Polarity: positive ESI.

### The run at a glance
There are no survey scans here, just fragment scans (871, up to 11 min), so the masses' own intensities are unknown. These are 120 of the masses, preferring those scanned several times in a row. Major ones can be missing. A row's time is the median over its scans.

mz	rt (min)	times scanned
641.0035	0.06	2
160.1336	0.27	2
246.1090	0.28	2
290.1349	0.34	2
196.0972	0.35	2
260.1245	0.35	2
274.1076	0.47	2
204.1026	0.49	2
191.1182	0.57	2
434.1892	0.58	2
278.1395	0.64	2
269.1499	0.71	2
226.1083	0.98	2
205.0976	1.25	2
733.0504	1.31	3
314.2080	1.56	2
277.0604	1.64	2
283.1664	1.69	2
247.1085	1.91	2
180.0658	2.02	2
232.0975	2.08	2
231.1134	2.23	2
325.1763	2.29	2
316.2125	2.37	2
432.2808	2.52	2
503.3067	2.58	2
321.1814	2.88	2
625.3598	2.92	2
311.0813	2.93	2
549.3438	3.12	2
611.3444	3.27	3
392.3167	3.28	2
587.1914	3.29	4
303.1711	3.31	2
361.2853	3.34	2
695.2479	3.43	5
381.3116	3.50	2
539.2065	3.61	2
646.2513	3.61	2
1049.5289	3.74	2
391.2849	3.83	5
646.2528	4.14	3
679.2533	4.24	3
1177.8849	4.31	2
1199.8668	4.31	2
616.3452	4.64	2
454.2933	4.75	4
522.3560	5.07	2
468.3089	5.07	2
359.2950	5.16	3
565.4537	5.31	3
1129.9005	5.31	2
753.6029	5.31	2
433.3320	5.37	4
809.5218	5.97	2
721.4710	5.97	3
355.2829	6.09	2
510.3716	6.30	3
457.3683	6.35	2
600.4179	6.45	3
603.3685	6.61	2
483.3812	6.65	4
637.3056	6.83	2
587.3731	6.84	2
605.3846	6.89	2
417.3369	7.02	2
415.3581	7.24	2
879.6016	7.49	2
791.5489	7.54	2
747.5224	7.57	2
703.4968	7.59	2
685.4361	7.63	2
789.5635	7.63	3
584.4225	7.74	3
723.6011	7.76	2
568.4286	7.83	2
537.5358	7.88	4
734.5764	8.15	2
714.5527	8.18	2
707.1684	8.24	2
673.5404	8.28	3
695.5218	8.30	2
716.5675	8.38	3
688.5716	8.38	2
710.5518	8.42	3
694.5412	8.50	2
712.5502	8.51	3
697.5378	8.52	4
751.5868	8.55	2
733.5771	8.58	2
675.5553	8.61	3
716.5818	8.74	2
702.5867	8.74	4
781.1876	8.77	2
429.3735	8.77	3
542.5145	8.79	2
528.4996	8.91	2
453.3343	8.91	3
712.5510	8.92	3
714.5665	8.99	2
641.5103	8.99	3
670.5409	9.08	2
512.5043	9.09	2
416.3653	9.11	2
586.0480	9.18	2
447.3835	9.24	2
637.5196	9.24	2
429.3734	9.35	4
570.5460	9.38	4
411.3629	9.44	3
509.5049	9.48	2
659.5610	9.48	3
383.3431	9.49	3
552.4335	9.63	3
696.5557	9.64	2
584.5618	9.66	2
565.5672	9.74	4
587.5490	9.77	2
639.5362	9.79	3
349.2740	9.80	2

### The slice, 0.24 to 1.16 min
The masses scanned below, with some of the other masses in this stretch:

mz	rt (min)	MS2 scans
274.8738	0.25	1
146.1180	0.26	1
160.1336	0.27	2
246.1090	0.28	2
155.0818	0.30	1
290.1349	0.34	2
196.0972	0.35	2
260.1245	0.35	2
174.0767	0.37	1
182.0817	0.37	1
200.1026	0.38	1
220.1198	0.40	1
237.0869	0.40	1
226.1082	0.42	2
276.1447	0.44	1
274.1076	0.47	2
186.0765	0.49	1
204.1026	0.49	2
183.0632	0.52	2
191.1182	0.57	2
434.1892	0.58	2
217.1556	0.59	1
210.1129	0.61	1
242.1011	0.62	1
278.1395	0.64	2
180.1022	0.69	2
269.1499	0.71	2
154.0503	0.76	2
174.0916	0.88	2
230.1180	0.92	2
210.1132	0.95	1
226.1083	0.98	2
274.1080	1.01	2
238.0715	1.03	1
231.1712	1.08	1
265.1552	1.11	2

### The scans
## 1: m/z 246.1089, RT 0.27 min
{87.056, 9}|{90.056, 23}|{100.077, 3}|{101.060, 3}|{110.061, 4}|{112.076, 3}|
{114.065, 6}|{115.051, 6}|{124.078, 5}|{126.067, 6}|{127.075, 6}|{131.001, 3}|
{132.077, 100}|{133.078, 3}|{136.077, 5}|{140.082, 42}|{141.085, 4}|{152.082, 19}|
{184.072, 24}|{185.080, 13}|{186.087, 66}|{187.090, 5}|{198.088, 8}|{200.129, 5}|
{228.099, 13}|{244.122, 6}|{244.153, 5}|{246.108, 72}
Ion formula probably C9H16N3O5+. (p = 0.54).
Peak assignments: 87.056: C3H7N2O+ (C6H9NO4 lost); 90.056: C3H8NO2+ (C6H8N2O3 lost); 115.051: C4H7N2O2+ (C5H9NO3 lost); 126.067: C5H8N3O+ (C4H8O4 lost); 132.077: C4H10N3O2+ (C5H6O3 lost); 136.077: C8H10NO+ (CH6N2O4 lost); 140.082: C6H10N3O+ (C3H6O4 lost); 152.082: C7H10N3O+ (C2H6O4 lost); 184.072: C7H10N3O3+ (C2H6O2 lost); 185.080: C7H11N3O3+•; 186.087: C7H12N3O3+ (C2H4O2 lost); 198.088: C8H12N3O3+ (CH4O2 lost); 228.099: C9H14N3O4+ (H2O lost); 246.108: precursor
Ranked candidates for C9H15N3O5 [M+H]+: CN(CC(=O)O)C(=N)NCCCC(=O)C(=O)O (in silico), p=18%; something else, p=82%

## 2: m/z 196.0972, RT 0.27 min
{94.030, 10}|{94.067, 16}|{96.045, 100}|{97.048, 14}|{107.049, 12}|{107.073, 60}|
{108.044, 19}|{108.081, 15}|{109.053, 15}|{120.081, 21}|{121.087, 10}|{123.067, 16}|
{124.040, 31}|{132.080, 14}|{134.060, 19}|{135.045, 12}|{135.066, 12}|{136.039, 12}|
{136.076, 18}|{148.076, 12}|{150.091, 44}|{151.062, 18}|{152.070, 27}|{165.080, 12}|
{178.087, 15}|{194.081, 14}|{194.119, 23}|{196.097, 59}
Composition C10H14NO3+; not identified further. (p = 0.99).
Peak assignments: 96.045: C5H6NO+ (C5H8O2 lost); 107.049: C7H7O+ (C3H7NO2 lost); 107.073: C7H9N+•; 108.081: C7H10N+ (C3H4O3 lost); 109.053: C6H7NO+•; 120.081: C8H10N+ (C2H4O3 lost); 123.067: C7H9NO+•; 124.040: C6H6NO2+ (C4H8O lost); 132.080: C9H10N+ (CH2O2 + H2O lost); 134.060: C8H8NO+ (C2H6O2 lost); 135.045: C8H7O2+ (C2H7NO lost); 136.039: C7H6NO2+ (C3H8O lost); 136.076: C8H10NO+ (C2H4O2 lost); 148.076: C9H10NO+ (CH4O2 lost); 150.091: C9H12NO+ (CH2O2 lost); 178.087: C10H12NO2+ (H2O lost); 196.097: precursor

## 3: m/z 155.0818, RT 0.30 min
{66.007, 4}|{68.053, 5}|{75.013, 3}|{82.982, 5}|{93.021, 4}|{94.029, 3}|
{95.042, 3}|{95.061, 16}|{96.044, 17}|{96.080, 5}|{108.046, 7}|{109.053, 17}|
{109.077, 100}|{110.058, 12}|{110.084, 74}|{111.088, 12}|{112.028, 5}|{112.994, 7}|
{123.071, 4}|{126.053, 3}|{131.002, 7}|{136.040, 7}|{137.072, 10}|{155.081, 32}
Likely formula C7H10N2O2 ([M+H]+, ion C7H11N2O2+). A better scan would help confirm this. (p = 0.93).
Peak assignments: 95.061: C5H7N2+ (C2H4O2 lost); 96.044: C5H6NO+ (C2H5NO lost); 109.053: C6H7NO+•; 109.077: C6H9N2+ (CH2O2 lost); 137.072: C7H9N2O+ (H2O lost); 155.081: precursor
Ranked candidates for C7H10N2O2 [M+H]+: 3-(1-methylimidazol-4-yl)propanoic acid, Cn1cnc(CCC(=O)O)c1, p=20%; something else, p=80%

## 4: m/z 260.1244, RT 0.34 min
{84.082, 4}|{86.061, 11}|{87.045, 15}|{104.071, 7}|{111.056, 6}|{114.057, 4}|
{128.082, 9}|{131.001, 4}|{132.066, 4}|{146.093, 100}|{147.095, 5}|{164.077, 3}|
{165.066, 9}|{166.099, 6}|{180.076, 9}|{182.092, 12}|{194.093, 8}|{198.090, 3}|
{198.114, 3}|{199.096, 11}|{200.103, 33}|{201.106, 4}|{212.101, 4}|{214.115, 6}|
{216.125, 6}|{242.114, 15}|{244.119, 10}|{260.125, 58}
Composition C10H18N3O5+; not identified further. (p = 0.98).
Peak assignments: 84.082: C5H10N+ (C5H8N2O5 lost); 86.061: C4H8NO+ (C6H10N2O4 lost); 87.045: C4H7O2+ (C6H11N3O3 lost); 104.071: C4H10NO2+ (C6H8N2O3 lost); 111.056: C5H7N2O+ (C5H11NO4 lost); 128.082: C5H10N3O+ (C5H8O4 lost); 146.093: C5H12N3O2+ (C5H6O3 lost); 165.066: C8H9N2O2+; 166.099: C8H12N3O+ (C2H6O4 lost); 194.093: C9H12N3O2+; 199.096: C8H13N3O3+•; 200.103: C8H14N3O3+ (C2H4O2 lost); 242.114: C10H16N3O4+ (H2O lost); 260.125: precursor

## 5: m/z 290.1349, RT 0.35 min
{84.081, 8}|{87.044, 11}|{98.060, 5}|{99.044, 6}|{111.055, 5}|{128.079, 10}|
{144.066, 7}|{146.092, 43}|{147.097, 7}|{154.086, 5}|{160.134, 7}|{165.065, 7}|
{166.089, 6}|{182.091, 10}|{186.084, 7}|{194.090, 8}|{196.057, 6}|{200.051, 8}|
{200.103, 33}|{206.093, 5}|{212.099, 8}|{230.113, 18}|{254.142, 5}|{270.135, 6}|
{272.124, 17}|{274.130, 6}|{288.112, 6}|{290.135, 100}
Ion formula probably C11H20N3O6+. This spectrum alone may not be enough to confirm it. (p = 0.67).
Peak assignments: 84.081: C5H10N+; 87.044: C4H7O2+; 98.060: C5H8NO+ (C6H12N2O5 lost); 99.044: C5H7O2+ (C6H13N3O4 lost); 111.055: C5H7N2O+ (C6H13NO5 lost); 144.066: C6H10NO3+ (C5H10N2O3 lost); 146.092: C5H12N3O2+ (C6H8O4 lost); 154.086: C8H12NO2+ (C3H8N2O4 lost); 160.134: C8H18NO2+ (C3H2N2O4 lost); 196.057: C4H10N3O6+ (C7H10 lost); 200.103: C8H14N3O3+ (C3H6O3 lost); 206.093: C10H12N3O2+; 290.135: precursor

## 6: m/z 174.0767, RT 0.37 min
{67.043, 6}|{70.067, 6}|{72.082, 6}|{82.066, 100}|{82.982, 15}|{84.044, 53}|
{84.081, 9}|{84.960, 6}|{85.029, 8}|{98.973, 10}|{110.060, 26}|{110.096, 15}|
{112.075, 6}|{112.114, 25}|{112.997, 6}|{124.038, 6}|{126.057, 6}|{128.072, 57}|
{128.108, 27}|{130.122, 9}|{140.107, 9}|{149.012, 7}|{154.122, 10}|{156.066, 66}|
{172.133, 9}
Ion formula probably C7H12NO4+. This spectrum alone may not be enough to confirm it. (p = 0.78).
Peak assignments: 82.066: C5H8N+ (C2H4O4 lost); 84.044: C4H6NO+ (C3H6O3 lost); 84.081: C5H10N+ (C2H2O4 lost); 85.029: C4H5O2+ (C3H7NO2 lost); 110.060: C6H8NO+ (CH2O2 + H2O lost); 156.066: C7H10NO3+ (H2O lost)

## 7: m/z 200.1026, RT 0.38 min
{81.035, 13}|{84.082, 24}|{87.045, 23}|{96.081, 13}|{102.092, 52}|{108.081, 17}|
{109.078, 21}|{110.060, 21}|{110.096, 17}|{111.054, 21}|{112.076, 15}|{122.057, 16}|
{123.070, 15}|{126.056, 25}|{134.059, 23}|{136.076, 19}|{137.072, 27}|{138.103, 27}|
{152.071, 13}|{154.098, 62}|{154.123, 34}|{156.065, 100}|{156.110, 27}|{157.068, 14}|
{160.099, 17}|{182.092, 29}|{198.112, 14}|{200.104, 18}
Ion formula probably C8H14N3O3+. This spectrum alone may not be enough to confirm it. (p = 0.61).
Peak assignments: 84.082: C5H10N+ (C3H4N2O3 lost); 87.045: C4H7O2+ (C4H7N3O lost); 96.081: C6H10N+ (C2H4N2O3 lost); 102.092: C5H12NO+ (C3H2N2O2 lost); 108.081: C7H10N+ (CH4N2O3 lost); 110.060: C6H8NO+ (C2H6N2O2 lost); 110.096: C7H12N+ (CH2N2O3 lost); 112.076: C6H10NO+ (C2H4N2O2 lost); 126.056: C6H8NO2+ (C2H6N2O lost); 137.072: C7H9N2O+ (CH5NO2 lost); 138.103: C7H12N3+ (CH2O3 lost); 154.098: C7H12N3O+ (CH2O2 lost); 156.065: C7H10NO3+ (CH4N2 lost); 200.104: precursor

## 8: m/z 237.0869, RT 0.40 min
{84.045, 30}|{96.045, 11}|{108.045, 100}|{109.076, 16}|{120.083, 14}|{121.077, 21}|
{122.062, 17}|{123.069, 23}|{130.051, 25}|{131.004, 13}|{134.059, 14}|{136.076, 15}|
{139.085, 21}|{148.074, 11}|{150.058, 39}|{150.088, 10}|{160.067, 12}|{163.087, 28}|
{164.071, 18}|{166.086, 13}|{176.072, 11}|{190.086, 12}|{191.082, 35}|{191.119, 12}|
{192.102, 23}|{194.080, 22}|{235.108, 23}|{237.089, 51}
Ion formula probably C11H13N2O4+. (p = 0.80).
Peak assignments: 84.045: C4H6NO+ (C7H7NO3 lost); 96.045: C5H6NO+ (C6H7NO3 lost); 108.045: C6H6NO+ (C5H7NO3 lost); 109.076: C6H9N2+ (C5H4O4 lost); 123.069: C7H9NO+•; 130.051: C5H8NO3+ (C6H5NO lost); 136.076: C8H10NO+ (C3H3NO3 lost); 163.087: C9H11N2O+ (C2H2O3 lost); 164.071: C9H10NO2+ (C2H3NO2 lost); 176.072: C10H10NO2+ (CH3NO2 lost); 191.082: C10H11N2O2+ (CH2O2 lost); 237.089: precursor

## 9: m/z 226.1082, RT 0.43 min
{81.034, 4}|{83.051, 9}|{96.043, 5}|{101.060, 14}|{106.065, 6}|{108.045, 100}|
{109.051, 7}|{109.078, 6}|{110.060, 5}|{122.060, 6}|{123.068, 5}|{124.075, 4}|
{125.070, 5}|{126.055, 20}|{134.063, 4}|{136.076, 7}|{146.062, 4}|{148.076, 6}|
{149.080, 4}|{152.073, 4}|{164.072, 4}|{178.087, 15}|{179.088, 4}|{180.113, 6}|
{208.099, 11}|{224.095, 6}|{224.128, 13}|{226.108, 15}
Likely formula C11H15NO4 ([M+H]+, ion C11H16NO4+). (p = 0.81).
Peak assignments: 101.060: C5H9O2+ (C6H7NO2 lost); 106.065: C7H8N+ (C4H8O4 lost); 108.045: C6H6NO+ (C5H10O3 lost); 110.060: C6H8NO+ (C5H8O3 lost); 122.060: C7H8NO+ (C4H8O3 lost); 126.055: C6H8NO2+ (C5H8O2 lost); 136.076: C8H10NO+ (C3H6O3 lost); 148.076: C9H10NO+ (C2H6O3 lost); 164.072: C9H10NO2+ (C2H6O2 lost); 178.087: C10H12NO2+ (CH4O2 lost); 226.108: precursor

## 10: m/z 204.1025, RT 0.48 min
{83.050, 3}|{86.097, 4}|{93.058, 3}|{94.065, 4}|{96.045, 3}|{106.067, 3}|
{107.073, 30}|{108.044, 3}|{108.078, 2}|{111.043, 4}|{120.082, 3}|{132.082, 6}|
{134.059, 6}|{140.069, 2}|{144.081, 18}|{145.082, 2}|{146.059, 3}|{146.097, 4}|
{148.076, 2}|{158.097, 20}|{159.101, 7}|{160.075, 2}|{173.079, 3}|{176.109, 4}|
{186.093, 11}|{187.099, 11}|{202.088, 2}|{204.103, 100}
Composition C12H14NO2+; not identified further. (p = 0.99).
Peak assignments: 83.050: C5H7O+ (C7H7NO lost); 93.058: C6H7N+•; 94.065: C6H8N+ (C6H6O2 lost); 96.045: C5H6NO+ (C7H8O lost); 107.073: C7H9N+•; 120.082: C8H10N+ (C4H4O2 lost); 144.081: C10H10N+ (C2H4O2 lost); 146.097: C10H12N+ (C2H2O2 lost); 148.076: C9H10NO+ (C3H4O lost); 158.097: C11H12N+ (CH2O2 lost); 186.093: C12H12NO+ (H2O lost); 204.103: precursor
Ranked candidates for C12H13NO2 [M+H]+: Cc1ccc(Cc2ccc(CO)o2)cn1 (in silico), p=11%; something else, p=89%

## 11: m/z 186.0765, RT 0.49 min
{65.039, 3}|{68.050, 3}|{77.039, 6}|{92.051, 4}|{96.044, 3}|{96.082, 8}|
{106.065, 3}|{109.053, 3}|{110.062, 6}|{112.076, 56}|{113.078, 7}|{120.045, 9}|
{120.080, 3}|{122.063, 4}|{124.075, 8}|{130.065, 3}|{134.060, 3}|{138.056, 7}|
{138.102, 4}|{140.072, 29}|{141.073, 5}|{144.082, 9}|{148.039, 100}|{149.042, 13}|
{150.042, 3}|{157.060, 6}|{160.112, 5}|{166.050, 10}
Likely formula C8H11NO4 ([M+H]+, ion C8H12NO4+).

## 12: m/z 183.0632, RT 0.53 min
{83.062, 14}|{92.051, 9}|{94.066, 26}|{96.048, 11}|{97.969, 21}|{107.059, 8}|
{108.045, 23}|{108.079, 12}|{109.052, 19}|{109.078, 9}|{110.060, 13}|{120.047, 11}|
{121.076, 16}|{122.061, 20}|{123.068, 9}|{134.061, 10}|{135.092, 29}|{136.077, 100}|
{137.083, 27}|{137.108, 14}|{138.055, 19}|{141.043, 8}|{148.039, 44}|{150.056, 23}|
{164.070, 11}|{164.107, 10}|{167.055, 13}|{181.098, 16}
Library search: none. No confident formula. By mass alone: 108.045 C6H6NO+.

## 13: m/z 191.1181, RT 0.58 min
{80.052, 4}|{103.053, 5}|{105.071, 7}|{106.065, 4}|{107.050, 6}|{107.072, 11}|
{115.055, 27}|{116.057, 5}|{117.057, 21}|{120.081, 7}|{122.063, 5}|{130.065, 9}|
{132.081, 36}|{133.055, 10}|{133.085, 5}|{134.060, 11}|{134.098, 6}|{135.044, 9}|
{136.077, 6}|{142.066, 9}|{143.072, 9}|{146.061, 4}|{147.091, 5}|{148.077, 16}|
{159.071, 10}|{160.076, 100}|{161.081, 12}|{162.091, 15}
Likely formula C11H14N2O ([M+H]+, ion C11H15N2O+). (p = 0.97).
Peak assignments: 105.071: C8H9+ (C3H6N2O lost); 106.065: C7H8N+ (C4H7NO lost); 107.050: C7H7O+ (C4H8N2 lost); 115.055: C9H7+ (C2H8N2O lost); 117.057: C8H7N+•; 120.081: C8H10N+ (C3H5NO lost); 130.065: C9H8N+ (C2H7NO lost); 132.081: C9H10N+ (C2H5NO lost); 134.060: C8H8NO+ (C3H7N lost); 134.098: C9H12N+ (C2H3NO lost); 136.077: C8H10NO+ (C3H5N lost); 142.066: C10H8N+; 148.077: C9H10NO+ (C2H5N lost); 160.076: C10H10NO+ (CH5N lost); 162.091: C10H12NO+ (CH3N lost)
Ranked candidates for C11H14N2O [M+H]+: N-Methylserotonin, CNCCc1c[nH]c2ccc(O)cc12, p=41%; Norpsilocin, CNCCc1c[nH]c2cccc(O)c12, p=8%; something else, p=51%

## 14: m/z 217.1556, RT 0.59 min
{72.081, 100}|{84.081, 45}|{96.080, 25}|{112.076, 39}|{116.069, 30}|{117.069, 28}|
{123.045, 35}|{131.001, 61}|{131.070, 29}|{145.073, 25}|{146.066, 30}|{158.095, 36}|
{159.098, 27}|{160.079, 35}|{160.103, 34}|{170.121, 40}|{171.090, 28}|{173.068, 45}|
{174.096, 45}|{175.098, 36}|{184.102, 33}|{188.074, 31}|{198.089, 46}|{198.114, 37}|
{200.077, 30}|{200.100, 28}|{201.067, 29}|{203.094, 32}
Ion formula probably C10H21N2O3+. A better scan would help confirm this.

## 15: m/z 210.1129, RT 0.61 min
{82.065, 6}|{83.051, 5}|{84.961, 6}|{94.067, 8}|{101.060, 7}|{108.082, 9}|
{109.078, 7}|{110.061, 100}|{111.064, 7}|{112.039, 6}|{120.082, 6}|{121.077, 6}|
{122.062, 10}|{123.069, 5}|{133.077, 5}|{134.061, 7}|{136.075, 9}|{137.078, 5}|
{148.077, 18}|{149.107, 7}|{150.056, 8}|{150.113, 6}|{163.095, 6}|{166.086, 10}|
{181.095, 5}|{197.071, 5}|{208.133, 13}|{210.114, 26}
Likely formula C11H15NO3 ([M+H]+, ion C11H16NO3+). (p = 0.79).
Peak assignments: 82.065: C5H8N+ (C6H8O3 lost); 101.060: C5H9O2+ (C6H7NO lost); 108.082: C7H10N+ (C4H6O3 lost); 110.061: C6H8NO+ (C5H8O2 lost); 112.039: C5H6NO2+ (C6H10O lost); 120.082: C8H10N+ (C3H6O3 lost); 134.061: C8H8NO+ (C3H8O2 lost); 148.077: C9H10NO+ (C2H6O2 lost); 150.056: C8H8NO2+ (C3H8O lost); 166.086: C9H12NO2+ (C2H4O lost); 210.114: precursor

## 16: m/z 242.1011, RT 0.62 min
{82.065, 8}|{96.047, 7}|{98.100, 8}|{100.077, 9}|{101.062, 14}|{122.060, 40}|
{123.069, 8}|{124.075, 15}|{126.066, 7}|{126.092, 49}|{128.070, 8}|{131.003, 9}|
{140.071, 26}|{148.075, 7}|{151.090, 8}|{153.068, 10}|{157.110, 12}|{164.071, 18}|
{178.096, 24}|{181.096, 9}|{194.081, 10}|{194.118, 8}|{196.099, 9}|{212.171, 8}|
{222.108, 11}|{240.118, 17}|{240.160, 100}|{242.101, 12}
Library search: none. No confident formula. By mass alone: 126.092 C7H12NO+, 122.060 C7H8NO+, 82.065 C5H8N+.

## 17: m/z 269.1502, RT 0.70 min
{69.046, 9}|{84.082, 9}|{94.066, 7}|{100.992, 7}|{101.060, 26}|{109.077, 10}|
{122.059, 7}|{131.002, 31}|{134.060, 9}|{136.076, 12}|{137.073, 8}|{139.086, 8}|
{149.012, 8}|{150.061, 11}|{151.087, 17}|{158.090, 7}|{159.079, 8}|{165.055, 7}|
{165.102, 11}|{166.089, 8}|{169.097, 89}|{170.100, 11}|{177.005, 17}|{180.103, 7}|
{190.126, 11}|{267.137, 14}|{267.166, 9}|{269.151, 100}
Ion formula probably C13H21N2O4+. (p = 0.55).
Peak assignments: 94.066: C6H8N+ (C7H13NO4 lost); 101.060: C5H9O2+ (C8H12N2O2 lost); 109.077: C6H9N2+ (C7H12O4 lost); 134.060: C8H8NO+ (C5H13NO3 lost); 136.076: C8H10NO+ (C5H11NO3 lost); 139.086: C7H11N2O+ (C6H10O3 lost); 151.087: C8H11N2O+ (C5H10O3 lost); 165.055: C9H9O3+ (C4H12N2O lost); 165.102: C9H13N2O+ (C4H8O3 lost); 169.097: C8H13N2O2+ (C5H8O2 lost); 180.103: C10H14NO2+ (C3H7NO2 lost); 269.151: precursor

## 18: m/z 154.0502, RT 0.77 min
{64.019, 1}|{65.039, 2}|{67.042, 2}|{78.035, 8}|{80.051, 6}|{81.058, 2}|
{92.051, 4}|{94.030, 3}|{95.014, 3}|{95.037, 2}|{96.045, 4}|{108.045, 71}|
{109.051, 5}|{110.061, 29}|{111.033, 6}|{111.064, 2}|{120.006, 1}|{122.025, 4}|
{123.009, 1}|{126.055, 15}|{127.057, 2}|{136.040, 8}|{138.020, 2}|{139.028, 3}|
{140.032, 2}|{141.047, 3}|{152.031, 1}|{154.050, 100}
Likely formula C7H7NO3 ([M+H]+, ion C7H8NO3+). (p = 0.99).
Peak assignments: 78.035: C5H4N+ (C2H4O3 lost); 95.014: C5H3O2+ (C2H5NO lost); 96.045: C5H6NO+ (C2H2O2 lost); 108.045: C6H6NO+ (CH2O2 lost); 110.061: C6H8NO+ (CO2 lost); 126.055: C6H8NO2+ (CO lost); 136.040: C7H6NO2+ (H2O lost); 154.050: precursor
Ranked candidates for C7H7NO3 [M+H]+: 1-Methyl-6-oxo-1,6-dihydropyridine-3-carboxylic acid, Cn1cc(C(=O)O)ccc1=O, p=19%; something else, p=81%

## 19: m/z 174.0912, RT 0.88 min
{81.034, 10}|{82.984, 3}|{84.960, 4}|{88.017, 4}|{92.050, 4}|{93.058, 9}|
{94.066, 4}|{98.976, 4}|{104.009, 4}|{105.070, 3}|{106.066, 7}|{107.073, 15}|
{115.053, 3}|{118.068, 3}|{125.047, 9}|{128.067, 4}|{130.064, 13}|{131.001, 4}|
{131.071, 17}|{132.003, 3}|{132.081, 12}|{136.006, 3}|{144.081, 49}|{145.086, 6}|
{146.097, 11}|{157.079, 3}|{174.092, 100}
Ion formula probably C11H12NO+. This spectrum alone may not be enough to confirm it. (p = 0.80).
Peak assignments: 81.034: C5H5O+ (C6H7N lost); 92.050: C6H6N+ (C5H6O lost); 93.058: C6H7N+•; 94.066: C6H8N+ (C5H4O lost); 105.070: C8H9+ (C3H3NO lost); 106.066: C7H8N+ (C4H4O lost); 107.073: C7H9N+•; 132.081: C9H10N+ (C2H2O lost); 144.081: C10H10N+ (CH2O lost); 146.097: C10H12N+ (CO lost); 174.092: precursor

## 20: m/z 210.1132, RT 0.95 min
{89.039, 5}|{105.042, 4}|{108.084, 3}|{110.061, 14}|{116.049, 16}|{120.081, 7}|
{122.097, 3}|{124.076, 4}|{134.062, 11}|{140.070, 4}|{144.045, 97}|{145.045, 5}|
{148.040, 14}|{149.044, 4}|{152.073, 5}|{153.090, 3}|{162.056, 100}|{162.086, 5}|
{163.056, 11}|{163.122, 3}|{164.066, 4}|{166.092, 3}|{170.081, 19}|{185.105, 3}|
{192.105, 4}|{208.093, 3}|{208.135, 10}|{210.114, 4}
Likely formula C11H15NO3 ([M+H]+, ion C11H16NO3+). (p = 0.71).
Peak assignments: 89.039: C7H5+ (C4H11NO3 lost); 110.061: C6H8NO+ (C5H8O2 lost); 116.049: C8H6N+; 120.081: C8H10N+ (C3H6O3 lost); 144.045: C9H6NO+; 148.040: C8H6NO2+; 162.056: C9H8NO2+; 210.114: precursor

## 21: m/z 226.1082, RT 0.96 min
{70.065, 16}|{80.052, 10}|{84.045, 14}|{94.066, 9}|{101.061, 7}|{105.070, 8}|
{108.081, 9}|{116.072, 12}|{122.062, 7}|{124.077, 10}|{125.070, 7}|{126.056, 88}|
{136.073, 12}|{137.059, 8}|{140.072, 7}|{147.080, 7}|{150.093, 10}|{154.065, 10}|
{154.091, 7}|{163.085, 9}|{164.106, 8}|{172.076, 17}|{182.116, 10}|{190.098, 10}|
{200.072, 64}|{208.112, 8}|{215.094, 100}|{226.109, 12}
Ion formula probably C11H16NO4+. A better scan would help confirm this.

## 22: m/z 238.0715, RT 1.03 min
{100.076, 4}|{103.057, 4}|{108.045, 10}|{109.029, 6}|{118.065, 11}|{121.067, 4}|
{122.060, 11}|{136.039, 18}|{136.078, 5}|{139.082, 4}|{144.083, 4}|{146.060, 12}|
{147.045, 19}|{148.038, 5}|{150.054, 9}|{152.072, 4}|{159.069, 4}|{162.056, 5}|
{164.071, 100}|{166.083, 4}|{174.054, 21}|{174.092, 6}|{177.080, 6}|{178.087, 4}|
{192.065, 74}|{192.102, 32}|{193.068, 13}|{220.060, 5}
Likely formula C11H11NO5 ([M+H]+, ion C11H12NO5+). (p = 0.92).
Peak assignments: 108.045: C6H6NO+ (C5H6O4 lost); 109.029: C6H5O2+ (C5H7NO3 lost); 118.065: C8H8N+ (C3H4O5 lost); 122.060: C7H8NO+ (C4H4O4 lost); 136.039: C7H6NO2+ (C4H6O3 lost); 147.045: C9H7O2+ (C2H5NO3 lost); 162.056: C9H8NO2+ (C2H4O3 lost); 164.071: C9H10NO2+ (C2H2O3 lost)

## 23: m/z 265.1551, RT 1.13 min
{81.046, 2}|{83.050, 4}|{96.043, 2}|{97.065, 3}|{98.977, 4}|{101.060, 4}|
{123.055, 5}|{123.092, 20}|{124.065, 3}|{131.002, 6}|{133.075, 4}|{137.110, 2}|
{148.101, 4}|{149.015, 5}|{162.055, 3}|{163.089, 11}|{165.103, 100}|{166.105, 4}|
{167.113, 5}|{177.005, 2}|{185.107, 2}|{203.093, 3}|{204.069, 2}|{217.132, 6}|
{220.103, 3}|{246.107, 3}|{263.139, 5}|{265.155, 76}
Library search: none. Tentative formulas, best first: C14H21N2O3+, score 0.17. By mass alone: 165.103 C9H13N2O+, 123.092 C7H11N2+.

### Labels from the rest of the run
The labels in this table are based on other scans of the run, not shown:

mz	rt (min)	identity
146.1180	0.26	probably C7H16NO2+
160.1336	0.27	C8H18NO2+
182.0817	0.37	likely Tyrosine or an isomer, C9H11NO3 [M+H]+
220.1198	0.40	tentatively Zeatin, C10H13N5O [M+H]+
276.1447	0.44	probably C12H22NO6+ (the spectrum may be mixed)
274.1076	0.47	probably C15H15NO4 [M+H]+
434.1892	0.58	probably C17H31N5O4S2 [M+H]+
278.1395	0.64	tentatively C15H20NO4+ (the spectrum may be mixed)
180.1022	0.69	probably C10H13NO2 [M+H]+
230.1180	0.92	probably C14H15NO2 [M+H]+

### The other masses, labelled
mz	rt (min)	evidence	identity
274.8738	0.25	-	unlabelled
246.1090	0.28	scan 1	tentatively C9H16N3O5+
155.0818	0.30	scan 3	probably C7H10N2O2 [M+H]+
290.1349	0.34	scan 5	tentatively C11H20N3O6+
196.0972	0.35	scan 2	C10H14NO3+
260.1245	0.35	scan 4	C10H18N3O5+
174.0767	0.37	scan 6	tentatively C7H12NO4+
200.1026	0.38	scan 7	tentatively C8H14N3O3+
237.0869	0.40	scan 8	tentatively C11H13N2O4+
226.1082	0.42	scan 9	probably C11H15NO4 [M+H]+
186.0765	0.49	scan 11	probably C8H11NO4 [M+H]+
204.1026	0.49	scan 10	C12H14NO2+
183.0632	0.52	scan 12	unlabelled
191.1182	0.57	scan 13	probably C11H14N2O [M+H]+
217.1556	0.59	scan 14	tentatively C10H21N2O3+
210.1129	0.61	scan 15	probably C11H15NO3 [M+H]+
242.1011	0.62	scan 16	unlabelled
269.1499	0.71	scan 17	tentatively C13H21N2O4+
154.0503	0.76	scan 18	probably C7H7NO3 [M+H]+
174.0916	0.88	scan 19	tentatively C11H12NO+
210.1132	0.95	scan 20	probably C11H15NO3 [M+H]+
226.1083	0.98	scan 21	tentatively C11H16NO4+
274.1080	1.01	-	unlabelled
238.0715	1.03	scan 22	probably C11H11NO5 [M+H]+
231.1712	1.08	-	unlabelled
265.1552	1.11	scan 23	unlabelled